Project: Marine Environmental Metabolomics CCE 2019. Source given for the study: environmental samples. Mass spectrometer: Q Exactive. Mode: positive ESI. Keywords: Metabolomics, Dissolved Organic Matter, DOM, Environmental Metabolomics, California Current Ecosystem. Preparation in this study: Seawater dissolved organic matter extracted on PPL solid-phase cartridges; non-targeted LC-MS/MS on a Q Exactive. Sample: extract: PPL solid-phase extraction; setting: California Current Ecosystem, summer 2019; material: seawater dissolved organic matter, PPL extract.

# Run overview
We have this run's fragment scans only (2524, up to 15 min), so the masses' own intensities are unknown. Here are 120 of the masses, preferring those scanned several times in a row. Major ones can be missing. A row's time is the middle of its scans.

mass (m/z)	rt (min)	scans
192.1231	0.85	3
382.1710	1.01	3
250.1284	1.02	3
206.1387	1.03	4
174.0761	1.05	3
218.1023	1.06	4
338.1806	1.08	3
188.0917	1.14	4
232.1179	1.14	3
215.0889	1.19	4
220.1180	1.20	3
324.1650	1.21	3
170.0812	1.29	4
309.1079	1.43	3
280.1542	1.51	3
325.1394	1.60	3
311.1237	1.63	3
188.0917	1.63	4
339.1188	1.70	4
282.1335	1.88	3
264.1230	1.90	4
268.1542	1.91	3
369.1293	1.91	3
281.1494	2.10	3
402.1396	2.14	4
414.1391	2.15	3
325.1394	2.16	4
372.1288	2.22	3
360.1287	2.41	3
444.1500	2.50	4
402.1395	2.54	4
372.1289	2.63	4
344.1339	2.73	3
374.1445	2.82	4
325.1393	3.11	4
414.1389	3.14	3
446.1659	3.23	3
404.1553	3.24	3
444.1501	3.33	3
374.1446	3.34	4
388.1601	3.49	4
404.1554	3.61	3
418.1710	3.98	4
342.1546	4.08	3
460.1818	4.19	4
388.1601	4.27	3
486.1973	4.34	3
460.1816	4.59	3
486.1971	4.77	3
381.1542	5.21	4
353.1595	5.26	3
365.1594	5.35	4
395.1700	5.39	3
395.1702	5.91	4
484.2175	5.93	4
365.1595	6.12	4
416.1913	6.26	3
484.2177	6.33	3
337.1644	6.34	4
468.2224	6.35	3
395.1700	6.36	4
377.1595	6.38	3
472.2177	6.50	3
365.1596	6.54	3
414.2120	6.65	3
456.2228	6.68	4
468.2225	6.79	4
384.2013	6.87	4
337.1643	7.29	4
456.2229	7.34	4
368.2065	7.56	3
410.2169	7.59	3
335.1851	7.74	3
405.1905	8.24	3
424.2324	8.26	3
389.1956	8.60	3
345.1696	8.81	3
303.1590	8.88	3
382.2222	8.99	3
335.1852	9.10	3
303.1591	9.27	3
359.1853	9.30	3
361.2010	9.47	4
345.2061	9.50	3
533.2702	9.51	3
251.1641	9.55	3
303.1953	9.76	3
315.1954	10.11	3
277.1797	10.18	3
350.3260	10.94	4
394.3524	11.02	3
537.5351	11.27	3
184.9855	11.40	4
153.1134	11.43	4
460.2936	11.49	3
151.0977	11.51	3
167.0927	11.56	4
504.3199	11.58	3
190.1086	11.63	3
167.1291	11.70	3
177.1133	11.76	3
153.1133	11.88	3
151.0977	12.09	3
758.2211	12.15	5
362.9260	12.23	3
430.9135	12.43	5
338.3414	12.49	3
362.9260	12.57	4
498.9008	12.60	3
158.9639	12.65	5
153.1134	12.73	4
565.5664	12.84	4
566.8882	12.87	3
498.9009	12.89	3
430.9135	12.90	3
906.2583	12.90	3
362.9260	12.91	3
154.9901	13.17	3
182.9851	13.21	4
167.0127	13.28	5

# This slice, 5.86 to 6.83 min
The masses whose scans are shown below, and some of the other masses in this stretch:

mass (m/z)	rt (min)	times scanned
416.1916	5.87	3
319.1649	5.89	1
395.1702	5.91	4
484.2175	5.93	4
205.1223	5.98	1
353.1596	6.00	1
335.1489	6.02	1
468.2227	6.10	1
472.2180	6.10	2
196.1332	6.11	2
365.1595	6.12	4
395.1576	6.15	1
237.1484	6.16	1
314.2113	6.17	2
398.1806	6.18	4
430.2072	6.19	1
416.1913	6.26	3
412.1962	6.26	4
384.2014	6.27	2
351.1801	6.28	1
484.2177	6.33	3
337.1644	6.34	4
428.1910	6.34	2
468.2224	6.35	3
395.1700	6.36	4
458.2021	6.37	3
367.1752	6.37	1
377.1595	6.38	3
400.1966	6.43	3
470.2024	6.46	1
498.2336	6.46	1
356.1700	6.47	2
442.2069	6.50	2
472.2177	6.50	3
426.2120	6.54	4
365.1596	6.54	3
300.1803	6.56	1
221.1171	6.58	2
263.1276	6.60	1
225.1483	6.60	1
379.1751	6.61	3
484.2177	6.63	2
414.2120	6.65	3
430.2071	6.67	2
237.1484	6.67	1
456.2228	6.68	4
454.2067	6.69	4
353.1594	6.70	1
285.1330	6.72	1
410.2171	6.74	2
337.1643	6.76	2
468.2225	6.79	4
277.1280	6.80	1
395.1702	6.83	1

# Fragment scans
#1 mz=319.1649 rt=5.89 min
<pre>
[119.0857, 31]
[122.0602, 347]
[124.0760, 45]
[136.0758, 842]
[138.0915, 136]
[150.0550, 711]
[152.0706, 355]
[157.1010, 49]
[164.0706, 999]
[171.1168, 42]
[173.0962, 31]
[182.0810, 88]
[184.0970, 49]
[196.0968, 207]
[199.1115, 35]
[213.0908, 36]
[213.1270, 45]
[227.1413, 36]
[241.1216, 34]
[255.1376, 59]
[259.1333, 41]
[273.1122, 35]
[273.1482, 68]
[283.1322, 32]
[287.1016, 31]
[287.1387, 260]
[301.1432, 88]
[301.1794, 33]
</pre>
C17H23N2O4+; most likely C17H22N2O4 as [M+H]+. No structure assigned. (p = 0.89).
Peak assignments: 122.0602 C7H8NO+ (C10H15NO3 lost) | 124.0760 C7H10NO+ (C10H13NO3 lost) | 136.0758 C8H10NO+ (C9H13NO3 lost) | 138.0915 C8H12NO+ (C9H11NO3 lost) | 150.0550 C8H8NO2+ (C9H15NO2 lost) | 152.0706 C8H10NO2+ (C9H13NO2 lost) | 164.0706 C9H10NO2+ (C8H13NO2 lost) | 171.1168 C13H15+ (C4H8N2O4 lost) | 182.0810 C9H12NO3+ (C8H11NO lost) | 184.0970 C9H14NO3+ (C8H9NO lost) | 196.0968 C10H14NO3+ (C7H9NO lost) | 259.1333 C16H19O3+ (CH4N2O lost)

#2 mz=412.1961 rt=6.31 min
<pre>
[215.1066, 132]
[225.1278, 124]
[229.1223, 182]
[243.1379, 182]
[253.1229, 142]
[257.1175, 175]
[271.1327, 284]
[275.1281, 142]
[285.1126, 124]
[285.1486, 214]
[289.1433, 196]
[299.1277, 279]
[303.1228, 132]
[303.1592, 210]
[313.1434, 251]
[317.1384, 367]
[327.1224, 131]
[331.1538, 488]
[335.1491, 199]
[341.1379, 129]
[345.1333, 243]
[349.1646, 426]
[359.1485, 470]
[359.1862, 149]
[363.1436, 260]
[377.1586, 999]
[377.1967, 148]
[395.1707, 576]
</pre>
C20H30NO8+; most likely C20H26O8 as [M+NH4]+. No structure assigned. (p = 0.97).
Peak assignments: 215.1066 C14H15O2+ (C6H15NO6 lost) | 225.1278 C16H17O+ | 229.1223 C15H17O2+ (C5H13NO6 lost) | 243.1379 C16H19O2+ (C4H11NO6 lost) | 253.1229 C17H17O2+ | 275.1281 C16H19O4+ (C4H11NO4 lost) | 285.1126 C17H17O4+ | 285.1486 C18H21O3+ | 289.1433 C17H21O4+ (C3H9NO4 lost) | 299.1277 C18H19O4+ | 303.1228 C17H19O5+ | 303.1592 C18H23O4+ (C2H7NO4 lost) | 313.1434 C19H21O4+ | 317.1384 C18H21O5+ | 331.1538 C19H23O5+ | 335.1491 C18H23O6+ (C2H7NO2 lost) | 345.1333 C19H21O6+ | 349.1646 C19H25O6+ (CH5NO2 lost) | 395.1707 C20H27O8+ (NH3 lost)

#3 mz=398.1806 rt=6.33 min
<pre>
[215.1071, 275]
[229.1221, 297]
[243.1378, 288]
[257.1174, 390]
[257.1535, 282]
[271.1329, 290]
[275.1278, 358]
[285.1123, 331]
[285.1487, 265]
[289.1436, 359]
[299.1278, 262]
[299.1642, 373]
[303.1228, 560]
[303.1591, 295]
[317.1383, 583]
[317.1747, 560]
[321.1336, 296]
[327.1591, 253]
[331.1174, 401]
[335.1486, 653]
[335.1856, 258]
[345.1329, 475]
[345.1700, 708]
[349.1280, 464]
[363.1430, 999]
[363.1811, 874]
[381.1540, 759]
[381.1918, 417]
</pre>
C19H28NO8+; most likely C19H24O8 as [M+NH4]+. No structure assigned. (p = 0.98).
Peak assignments: 215.1071 C14H15O2+ (C5H13NO6 lost) | 229.1221 C15H17O2+ (C4H11NO6 lost) | 243.1378 C16H19O2+ (C3H9NO6 lost) | 257.1174 C16H17O3+ | 257.1535 C17H21O2+ (C2H7NO6 lost) | 271.1329 C17H19O3+ | 275.1278 C16H19O4+ (C3H9NO4 lost) | 285.1123 C17H17O4+ | 285.1487 C18H21O3+ | 289.1436 C17H21O4+ (C2H7NO4 lost) | 299.1278 C18H19O4+ | 303.1228 C17H19O5+ | 303.1591 C18H23O4+ (CH5NO4 lost) | 317.1383 C18H21O5+ | 321.1336 C17H21O6+ (C2H7NO2 lost) | 331.1174 C18H19O6+ | 349.1280 C18H21O7+

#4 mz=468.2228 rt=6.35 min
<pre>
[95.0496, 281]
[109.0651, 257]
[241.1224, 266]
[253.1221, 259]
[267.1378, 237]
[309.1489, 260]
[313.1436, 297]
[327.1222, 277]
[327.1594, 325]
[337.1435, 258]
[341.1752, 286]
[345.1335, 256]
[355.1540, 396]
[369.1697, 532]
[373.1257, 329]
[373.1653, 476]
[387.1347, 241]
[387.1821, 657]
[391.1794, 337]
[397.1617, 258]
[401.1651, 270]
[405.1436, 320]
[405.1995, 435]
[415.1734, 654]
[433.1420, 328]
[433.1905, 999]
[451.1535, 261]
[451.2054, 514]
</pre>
The ion is C23H34NO9+.

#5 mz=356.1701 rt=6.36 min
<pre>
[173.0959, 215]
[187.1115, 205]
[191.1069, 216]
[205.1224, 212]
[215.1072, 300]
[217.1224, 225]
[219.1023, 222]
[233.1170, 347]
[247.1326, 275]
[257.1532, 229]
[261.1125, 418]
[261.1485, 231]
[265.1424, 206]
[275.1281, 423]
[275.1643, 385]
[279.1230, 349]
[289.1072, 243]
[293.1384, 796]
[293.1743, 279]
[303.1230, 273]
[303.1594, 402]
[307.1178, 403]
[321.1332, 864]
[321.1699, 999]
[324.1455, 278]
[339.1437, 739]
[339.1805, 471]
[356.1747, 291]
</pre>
The ion is C17H26NO7+. (p = 1.00).
Peak assignments: 187.1115 C13H15O+ (C4H11NO6 lost) | 191.1069 C12H15O2+ (C5H11NO5 lost) | 205.1224 C13H17O2+ (C4H9NO5 lost) | 215.1072 C14H15O2+ | 217.1224 C14H17O2+ (C3H9NO5 lost) | 219.1023 C13H15O3+ (C4H11NO4 lost) | 233.1170 C14H17O3+ (C3H9NO4 lost) | 261.1125 C15H17O4+ | 261.1485 C16H21O3+ (CH5NO4 lost) | 275.1281 C16H19O4+ | 279.1230 C15H19O5+ (C2H7NO2 lost) | 289.1072 C16H17O5+ | 293.1384 C16H21O5+ (CH5NO2 lost) | 303.1230 C17H19O5+ (2 H2O + NH3 lost) | 307.1178 C16H19O6+ | 321.1332 C17H21O6+ (H2O + NH3 lost) | 324.1455 C16H22NO6+ (CH4O lost) | 339.1437 C17H23O7+ (NH3 lost) | 356.1747 C17H26NO7+ (precursor)

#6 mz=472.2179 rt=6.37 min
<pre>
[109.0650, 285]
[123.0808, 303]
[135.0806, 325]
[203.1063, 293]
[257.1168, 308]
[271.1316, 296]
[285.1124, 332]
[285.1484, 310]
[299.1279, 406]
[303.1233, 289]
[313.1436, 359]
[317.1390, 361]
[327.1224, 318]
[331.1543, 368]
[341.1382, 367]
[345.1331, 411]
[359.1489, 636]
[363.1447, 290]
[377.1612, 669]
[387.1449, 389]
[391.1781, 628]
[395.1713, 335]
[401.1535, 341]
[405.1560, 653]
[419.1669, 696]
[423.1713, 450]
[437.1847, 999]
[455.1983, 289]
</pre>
C22H34NO10+; most likely C22H30O10 as [M+NH4]+. No structure assigned. (p = 0.92).
Peak assignments: 109.0650 C7H9O+ | 123.0808 C8H11O+ | 135.0806 C9H11O+ | 203.1063 C13H15O2+ | 313.1436 C19H21O4+ | 331.1543 C19H23O5+ | 341.1382 C20H21O5+ | 345.1331 C19H21O6+ | 359.1489 C20H23O6+ | 363.1447 C19H23O7+ | 377.1612 C20H25O7+ | 387.1449 C21H23O7+ | 395.1713 C20H27O8+ (C2H7NO2 lost) | 405.1560 C21H25O8+

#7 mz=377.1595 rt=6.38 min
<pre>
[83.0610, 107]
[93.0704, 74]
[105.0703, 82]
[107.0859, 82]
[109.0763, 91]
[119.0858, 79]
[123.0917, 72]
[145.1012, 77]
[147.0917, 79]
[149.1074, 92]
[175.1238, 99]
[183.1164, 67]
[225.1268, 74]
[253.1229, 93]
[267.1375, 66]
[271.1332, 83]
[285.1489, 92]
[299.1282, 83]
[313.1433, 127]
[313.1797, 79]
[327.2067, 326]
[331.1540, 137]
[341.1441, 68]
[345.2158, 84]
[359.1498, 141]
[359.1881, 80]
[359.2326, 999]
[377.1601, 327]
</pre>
Best ion formula, uncertain: C20H25O7+.

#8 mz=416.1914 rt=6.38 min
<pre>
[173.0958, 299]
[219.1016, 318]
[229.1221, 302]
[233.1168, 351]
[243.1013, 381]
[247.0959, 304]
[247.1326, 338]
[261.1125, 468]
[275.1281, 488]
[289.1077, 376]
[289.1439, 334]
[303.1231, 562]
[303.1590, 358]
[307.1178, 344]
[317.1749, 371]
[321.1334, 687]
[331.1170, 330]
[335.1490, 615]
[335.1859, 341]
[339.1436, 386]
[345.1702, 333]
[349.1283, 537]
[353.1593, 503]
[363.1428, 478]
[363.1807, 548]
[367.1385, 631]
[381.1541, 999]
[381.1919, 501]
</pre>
C19H30NO9+; most likely C19H26O9 as [M+NH4]+. No structure assigned. (p = 0.97).
Peak assignments: 219.1016 C13H15O3+ (C6H15NO6 lost) | 275.1281 C16H19O4+ | 289.1077 C16H17O5+ | 289.1439 C17H21O4+ | 303.1231 C17H19O5+ | 303.1590 C18H23O4+ | 307.1178 C16H19O6+ | 321.1334 C17H21O6+ | 335.1490 C18H23O6+ | 339.1436 C17H23O7+ (C2H7NO2 lost) | 349.1283 C18H21O7+ | 353.1593 C18H25O7+ (CH5NO2 lost) | 367.1385 C18H23O8+

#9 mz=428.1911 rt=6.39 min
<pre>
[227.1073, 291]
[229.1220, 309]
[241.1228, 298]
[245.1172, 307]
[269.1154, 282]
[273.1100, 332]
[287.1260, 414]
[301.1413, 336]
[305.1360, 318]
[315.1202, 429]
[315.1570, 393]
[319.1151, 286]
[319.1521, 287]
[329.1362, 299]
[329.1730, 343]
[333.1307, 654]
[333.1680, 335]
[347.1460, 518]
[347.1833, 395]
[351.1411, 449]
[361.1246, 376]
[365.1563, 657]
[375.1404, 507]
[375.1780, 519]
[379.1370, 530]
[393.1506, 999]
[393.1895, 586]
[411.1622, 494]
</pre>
The ion is C20H30NO9+. This scan alone may not settle the call.

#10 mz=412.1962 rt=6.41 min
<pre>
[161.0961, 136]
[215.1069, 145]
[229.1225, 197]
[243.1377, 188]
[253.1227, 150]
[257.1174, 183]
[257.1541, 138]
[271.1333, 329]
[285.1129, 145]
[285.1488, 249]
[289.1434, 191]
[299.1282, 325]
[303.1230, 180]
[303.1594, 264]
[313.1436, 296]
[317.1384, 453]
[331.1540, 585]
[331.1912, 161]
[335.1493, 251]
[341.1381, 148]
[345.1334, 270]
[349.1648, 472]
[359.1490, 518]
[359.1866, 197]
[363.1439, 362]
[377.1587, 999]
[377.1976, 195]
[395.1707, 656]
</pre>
C20H30NO8+; most likely C20H26O8 as [M+NH4]+. No structure assigned. (p = 0.97).
Peak assignments: 161.0961 C11H13O+ | 215.1069 C14H15O2+ (C6H15NO6 lost) | 229.1225 C15H17O2+ (C5H13NO6 lost) | 243.1377 C16H19O2+ (C4H11NO6 lost) | 253.1227 C17H17O2+ | 257.1541 C17H21O2+ (C3H9NO6 lost) | 271.1333 C17H19O3+ | 285.1129 C17H17O4+ | 285.1488 C18H21O3+ | 289.1434 C17H21O4+ (C3H9NO4 lost) | 299.1282 C18H19O4+ | 303.1230 C17H19O5+ | 303.1594 C18H23O4+ (C2H7NO4 lost) | 313.1436 C19H21O4+ | 317.1384 C18H21O5+ | 331.1540 C19H23O5+ | 335.1493 C18H23O6+ (C2H7NO2 lost) | 345.1334 C19H21O6+ | 349.1648 C19H25O6+ (CH5NO2 lost) | 359.1490 C20H23O6+ (2 H2O + NH3 lost) | 363.1439 C19H23O7+ | 395.1707 C20H27O8+ (NH3 lost)

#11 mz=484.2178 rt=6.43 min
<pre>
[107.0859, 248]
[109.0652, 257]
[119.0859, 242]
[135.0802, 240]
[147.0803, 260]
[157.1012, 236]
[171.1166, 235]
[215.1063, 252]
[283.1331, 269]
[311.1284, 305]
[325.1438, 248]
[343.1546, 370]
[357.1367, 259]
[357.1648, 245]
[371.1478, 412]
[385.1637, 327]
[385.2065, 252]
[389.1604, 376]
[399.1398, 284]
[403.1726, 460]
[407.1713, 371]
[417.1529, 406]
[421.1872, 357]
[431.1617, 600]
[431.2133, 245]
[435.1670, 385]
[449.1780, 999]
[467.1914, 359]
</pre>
The ion is C23H34NO10+. This scan alone may not settle the call. (p = 0.98).
Peak assignments: 107.0859 C8H11+ | 109.0652 C7H9O+ | 119.0859 C9H11+ | 135.0802 C9H11O+ | 147.0803 C10H11O+ | 171.1166 C13H15+ | 215.1063 C14H15O2+ | 325.1438 C20H21O4+ | 343.1546 C20H23O5+ | 389.1604 C21H25O7+ | 407.1713 C21H27O8+ (C2H7NO2 lost) | 421.1872 C22H29O8+ (CH5NO2 lost) | 435.1670 C22H27O9+ | 467.1914 C23H31O10+ (NH3 lost)

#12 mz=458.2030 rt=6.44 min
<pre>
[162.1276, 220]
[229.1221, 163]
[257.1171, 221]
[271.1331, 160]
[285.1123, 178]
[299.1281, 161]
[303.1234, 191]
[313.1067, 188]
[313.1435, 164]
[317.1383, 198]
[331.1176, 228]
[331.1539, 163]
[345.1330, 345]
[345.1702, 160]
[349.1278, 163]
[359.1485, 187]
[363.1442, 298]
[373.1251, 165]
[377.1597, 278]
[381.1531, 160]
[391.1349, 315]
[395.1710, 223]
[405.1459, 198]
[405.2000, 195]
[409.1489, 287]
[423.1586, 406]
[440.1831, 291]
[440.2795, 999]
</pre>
The ion is C21H32NO10+. This scan alone may not settle the call.

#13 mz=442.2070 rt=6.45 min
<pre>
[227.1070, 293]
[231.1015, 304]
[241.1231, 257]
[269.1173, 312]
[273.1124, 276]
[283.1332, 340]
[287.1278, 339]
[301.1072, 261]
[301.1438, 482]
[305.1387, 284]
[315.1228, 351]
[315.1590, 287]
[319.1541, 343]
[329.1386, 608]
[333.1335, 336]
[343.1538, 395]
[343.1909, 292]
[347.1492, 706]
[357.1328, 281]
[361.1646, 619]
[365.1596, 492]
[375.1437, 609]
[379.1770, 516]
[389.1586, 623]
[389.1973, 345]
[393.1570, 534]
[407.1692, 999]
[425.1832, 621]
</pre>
C21H32NO9+; most likely C21H28O9 as [M+NH4]+. No structure assigned. (p = 0.96).
Peak assignments: 227.1070 C15H15O2+ | 231.1015 C14H15O3+ | 241.1231 C16H17O2+ | 283.1332 C18H19O3+ | 301.1438 C18H21O4+ | 305.1387 C17H21O5+ (C4H11NO4 lost) | 315.1228 C18H19O5+ | 315.1590 C19H23O4+ | 319.1541 C18H23O5+ (C3H9NO4 lost) | 329.1386 C19H21O5+ | 333.1335 C18H21O6+ | 343.1538 C20H23O5+ | 347.1492 C19H23O6+ | 361.1646 C20H25O6+ | 365.1596 C19H25O7+ (C2H7NO2 lost) | 375.1437 C20H23O7+ | 379.1770 C20H27O7+ (CH5NO2 lost) | 393.1570 C20H25O8+ | 425.1832 C21H29O9+ (NH3 lost)

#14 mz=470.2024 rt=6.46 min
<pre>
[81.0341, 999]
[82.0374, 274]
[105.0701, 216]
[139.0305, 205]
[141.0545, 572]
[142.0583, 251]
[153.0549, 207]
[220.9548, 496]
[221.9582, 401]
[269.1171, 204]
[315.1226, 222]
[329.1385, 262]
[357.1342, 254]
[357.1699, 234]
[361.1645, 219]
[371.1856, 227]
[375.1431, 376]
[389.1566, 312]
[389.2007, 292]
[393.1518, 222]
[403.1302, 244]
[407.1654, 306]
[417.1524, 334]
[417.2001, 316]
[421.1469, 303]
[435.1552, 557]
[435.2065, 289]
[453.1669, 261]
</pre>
The ion is C22H32NO10+.

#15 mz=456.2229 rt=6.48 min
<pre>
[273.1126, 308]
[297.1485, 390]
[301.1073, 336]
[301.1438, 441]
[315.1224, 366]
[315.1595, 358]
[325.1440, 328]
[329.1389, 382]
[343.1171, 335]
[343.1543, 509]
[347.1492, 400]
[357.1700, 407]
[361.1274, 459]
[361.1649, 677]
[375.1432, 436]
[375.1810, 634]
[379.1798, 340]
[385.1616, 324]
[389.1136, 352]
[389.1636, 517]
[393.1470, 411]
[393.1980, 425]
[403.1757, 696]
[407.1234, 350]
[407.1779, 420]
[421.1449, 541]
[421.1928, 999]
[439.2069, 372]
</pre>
The ion is C22H34NO9+. This scan alone may not settle the call.

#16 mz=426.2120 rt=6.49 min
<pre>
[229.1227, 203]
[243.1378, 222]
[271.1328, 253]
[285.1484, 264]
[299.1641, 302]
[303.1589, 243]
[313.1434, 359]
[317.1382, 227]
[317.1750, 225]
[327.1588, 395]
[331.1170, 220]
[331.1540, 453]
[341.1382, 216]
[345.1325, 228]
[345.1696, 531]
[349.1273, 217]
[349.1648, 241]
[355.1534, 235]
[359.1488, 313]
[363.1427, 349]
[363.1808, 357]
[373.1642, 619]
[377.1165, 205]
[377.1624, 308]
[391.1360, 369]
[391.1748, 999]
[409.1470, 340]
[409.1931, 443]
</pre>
C21H32NO8+; most likely C21H28O8 as [M+NH4]+. No structure assigned.

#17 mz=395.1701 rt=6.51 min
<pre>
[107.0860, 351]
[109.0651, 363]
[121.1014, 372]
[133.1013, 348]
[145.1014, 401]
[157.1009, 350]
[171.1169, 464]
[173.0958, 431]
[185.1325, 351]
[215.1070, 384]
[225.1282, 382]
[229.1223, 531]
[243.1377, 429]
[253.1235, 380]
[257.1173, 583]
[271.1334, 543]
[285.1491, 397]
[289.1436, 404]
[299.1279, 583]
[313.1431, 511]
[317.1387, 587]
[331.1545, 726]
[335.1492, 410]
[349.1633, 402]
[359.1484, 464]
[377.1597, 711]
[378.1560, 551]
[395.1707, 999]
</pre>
C20H27O8+; most likely C20H26O8 as [M+H]+. No structure assigned. (p = 0.83).
Peak assignments: 107.0860 C8H11+ | 109.0651 C7H9O+ | 121.1014 C9H13+ | 133.1013 C10H13+ | 171.1169 C13H15+ | 185.1325 C14H17+ | 215.1070 C14H15O2+ (C6H12O6 lost) | 225.1282 C16H17O+ (C4H10O7 lost) | 229.1223 C15H17O2+ (C5H10O6 lost) | 243.1377 C16H19O2+ (C4H8O6 lost) | 253.1235 C17H17O2+ | 257.1173 C16H17O3+ (C4H10O5 lost) | 271.1334 C17H19O3+ (C3H8O5 lost) | 285.1491 C18H21O3+ (C2H6O5 lost) | 289.1436 C17H21O4+ (C3H6O4 lost) | 299.1279 C18H19O4+ | 317.1387 C18H21O5+ (C2H6O3 lost) | 331.1545 C19H23O5+ (CH2O2 + H2O lost) | 335.1492 C18H23O6+ (C2H4O2 lost) | 377.1597 C20H25O7+ (H2O lost) | 395.1707 C20H27O8+ (precursor)

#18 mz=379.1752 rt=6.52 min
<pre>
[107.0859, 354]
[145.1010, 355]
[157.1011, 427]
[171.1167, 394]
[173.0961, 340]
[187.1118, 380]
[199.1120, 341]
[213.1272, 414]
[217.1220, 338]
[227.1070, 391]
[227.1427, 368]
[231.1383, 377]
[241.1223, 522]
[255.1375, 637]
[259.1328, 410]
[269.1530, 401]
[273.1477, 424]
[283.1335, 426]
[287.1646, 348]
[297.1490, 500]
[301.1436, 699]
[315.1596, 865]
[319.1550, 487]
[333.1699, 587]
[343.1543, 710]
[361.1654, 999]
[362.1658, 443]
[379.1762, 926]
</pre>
C20H27O7+; most likely C20H26O7 as [M+H]+. No structure assigned. (p = 0.90).
Peak assignments: 107.0859 C8H11+ | 171.1167 C13H15+ | 187.1118 C13H15O+ (C7H12O6 lost) | 199.1120 C14H15O+ (C6H12O6 lost) | 213.1272 C15H17O+ (C5H10O6 lost) | 217.1220 C14H17O2+ (C6H10O5 lost) | 227.1070 C15H15O2+ (C5H12O5 lost) | 231.1383 C15H19O2+ (C5H8O5 lost) | 241.1223 C16H17O2+ (C4H10O5 lost) | 259.1328 C16H19O3+ (C4H8O4 lost) | 283.1335 C18H19O3+ | 287.1646 C18H23O3+ (C2H4O4 lost) | 297.1490 C19H21O3+ | 301.1436 C18H21O4+ (C2H6O3 lost) | 315.1596 C19H23O4+ (CH2O2 + H2O lost) | 319.1550 C18H23O5+ (C2H4O2 lost) | 333.1699 C19H25O5+ (CH2O2 lost) | 343.1543 C20H23O5+ (2 H2O lost) | 361.1654 C20H25O6+ (H2O lost) | 379.1762 C20H27O7+ (precursor)

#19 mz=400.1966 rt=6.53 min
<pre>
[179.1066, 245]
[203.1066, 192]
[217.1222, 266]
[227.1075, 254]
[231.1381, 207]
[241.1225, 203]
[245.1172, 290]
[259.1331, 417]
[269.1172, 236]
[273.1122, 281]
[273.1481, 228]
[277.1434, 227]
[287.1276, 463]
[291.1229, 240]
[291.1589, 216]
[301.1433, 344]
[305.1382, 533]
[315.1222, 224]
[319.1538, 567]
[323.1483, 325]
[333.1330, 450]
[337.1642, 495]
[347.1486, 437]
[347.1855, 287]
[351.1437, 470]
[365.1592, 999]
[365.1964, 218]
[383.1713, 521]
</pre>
C19H30NO8+; most likely C19H26O8 as [M+NH4]+. No structure assigned. (p = 0.98).
Peak assignments: 179.1066 C11H15O2+ | 203.1066 C13H15O2+ (C6H15NO6 lost) | 217.1222 C14H17O2+ (C5H13NO6 lost) | 231.1381 C15H19O2+ (C4H11NO6 lost) | 241.1225 C16H17O2+ | 259.1331 C16H19O3+ | 269.1172 C17H17O3+ | 273.1122 C16H17O4+ | 277.1434 C16H21O4+ (C3H9NO4 lost) | 287.1276 C17H19O4+ | 291.1229 C16H19O5+ | 301.1433 C18H21O4+ | 305.1382 C17H21O5+ | 319.1538 C18H23O5+ | 333.1330 C18H21O6+ | 351.1437 C18H23O7+ | 383.1713 C19H27O8+ (NH3 lost)

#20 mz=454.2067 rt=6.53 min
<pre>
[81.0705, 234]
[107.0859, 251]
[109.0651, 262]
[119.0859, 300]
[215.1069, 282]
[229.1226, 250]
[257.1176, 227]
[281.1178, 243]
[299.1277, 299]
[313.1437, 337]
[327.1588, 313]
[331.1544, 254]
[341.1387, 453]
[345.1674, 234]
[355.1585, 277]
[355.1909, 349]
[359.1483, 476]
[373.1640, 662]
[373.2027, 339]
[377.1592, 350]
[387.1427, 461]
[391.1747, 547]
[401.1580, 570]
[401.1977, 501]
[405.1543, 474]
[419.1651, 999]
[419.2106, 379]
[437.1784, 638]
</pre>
C22H32NO9+; most likely C22H28O9 as [M+NH4]+. No structure assigned.

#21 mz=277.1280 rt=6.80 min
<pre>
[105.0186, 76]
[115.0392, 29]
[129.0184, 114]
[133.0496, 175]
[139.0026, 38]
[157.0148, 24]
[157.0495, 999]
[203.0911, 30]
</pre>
Triethyl citrate, C12H20O7, [M+H]+, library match (level 2). SMILES CCOC(=O)CC(O)(CC(=O)OCC)C(=O)OCC.
Peak assignments: 105.0186 C3H5O4+ (C9H16O3 lost) | 115.0392 C5H7O3+ (C7H14O4 lost) | 129.0184 C5H5O4+ (C7H16O3 lost) | 133.0496 C5H9O4+ (C7H12O3 lost) | 157.0495 C7H9O4+ (C5H12O3 lost) | 203.0911 C9H15O5+ (C3H6O2 lost)

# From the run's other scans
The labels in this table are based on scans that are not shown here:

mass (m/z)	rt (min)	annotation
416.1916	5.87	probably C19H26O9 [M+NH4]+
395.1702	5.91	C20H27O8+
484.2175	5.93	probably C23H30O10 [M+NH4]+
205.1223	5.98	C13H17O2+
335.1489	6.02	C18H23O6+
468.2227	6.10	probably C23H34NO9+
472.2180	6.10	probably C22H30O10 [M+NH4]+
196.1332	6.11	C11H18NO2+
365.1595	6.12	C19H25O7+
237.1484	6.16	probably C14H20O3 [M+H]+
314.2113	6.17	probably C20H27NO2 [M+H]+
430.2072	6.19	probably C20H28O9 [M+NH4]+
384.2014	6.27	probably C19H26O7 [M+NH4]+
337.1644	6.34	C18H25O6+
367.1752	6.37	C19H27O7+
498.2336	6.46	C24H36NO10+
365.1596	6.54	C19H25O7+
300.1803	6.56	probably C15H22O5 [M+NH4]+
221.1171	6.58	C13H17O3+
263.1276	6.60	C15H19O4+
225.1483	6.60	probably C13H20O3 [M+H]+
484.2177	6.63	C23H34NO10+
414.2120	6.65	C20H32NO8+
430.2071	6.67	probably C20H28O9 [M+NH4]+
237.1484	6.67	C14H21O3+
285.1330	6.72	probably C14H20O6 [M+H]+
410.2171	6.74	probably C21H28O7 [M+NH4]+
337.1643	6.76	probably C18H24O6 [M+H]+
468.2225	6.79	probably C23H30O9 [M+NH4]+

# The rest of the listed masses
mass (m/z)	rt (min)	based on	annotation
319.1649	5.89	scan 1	probably C17H22N2O4 [M+H]+
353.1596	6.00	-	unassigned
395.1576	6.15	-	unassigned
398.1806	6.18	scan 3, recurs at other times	probably C19H24O8 [M+NH4]+ (perhaps background, or a peak's tail)
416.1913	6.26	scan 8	probably C19H26O9 [M+NH4]+
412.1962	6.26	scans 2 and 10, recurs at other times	probably C20H26O8 [M+NH4]+ (perhaps background, or a peak's tail)
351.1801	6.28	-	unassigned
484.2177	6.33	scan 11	probably C23H34NO10+
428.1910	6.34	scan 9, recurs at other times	probably C20H30NO9+ (perhaps background, or a peak's tail)
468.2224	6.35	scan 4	probably C23H34NO9+
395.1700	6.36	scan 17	probably C20H26O8 [M+H]+
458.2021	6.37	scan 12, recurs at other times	probably C21H32NO10+ (perhaps background, or a peak's tail)
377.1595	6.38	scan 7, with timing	probably [M+H-H2O]+ of the molecule that gives 395.1700 (C20H26O8)
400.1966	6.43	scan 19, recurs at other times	probably C19H26O8 [M+NH4]+ (perhaps background, or a peak's tail)
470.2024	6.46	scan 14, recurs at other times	probably C22H32NO10+ (perhaps background, or a peak's tail)
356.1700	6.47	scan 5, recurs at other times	C17H26NO7+ (perhaps background, or a peak's tail)
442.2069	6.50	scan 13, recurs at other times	probably C21H28O9 [M+NH4]+ (perhaps background, or a peak's tail)
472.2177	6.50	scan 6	probably C22H30O10 [M+NH4]+
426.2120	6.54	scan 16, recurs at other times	probably C21H28O8 [M+NH4]+ (perhaps background, or a peak's tail)
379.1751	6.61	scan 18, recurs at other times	probably C20H26O7 [M+H]+ (perhaps background, or a peak's tail)
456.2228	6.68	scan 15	probably C22H34NO9+
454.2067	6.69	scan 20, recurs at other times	probably C22H28O9 [M+NH4]+ (perhaps background, or a peak's tail)
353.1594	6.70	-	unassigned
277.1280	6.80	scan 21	putatively Triethyl citrate, C12H20O7 [M+H]+, usually a lab contaminant
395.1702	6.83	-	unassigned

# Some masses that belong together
- At 6.36 min, 2 masses probably come from one molecule, C20H26O8: 395.1700 [M+H]+ and 377.1595 [M+H-H2O]+.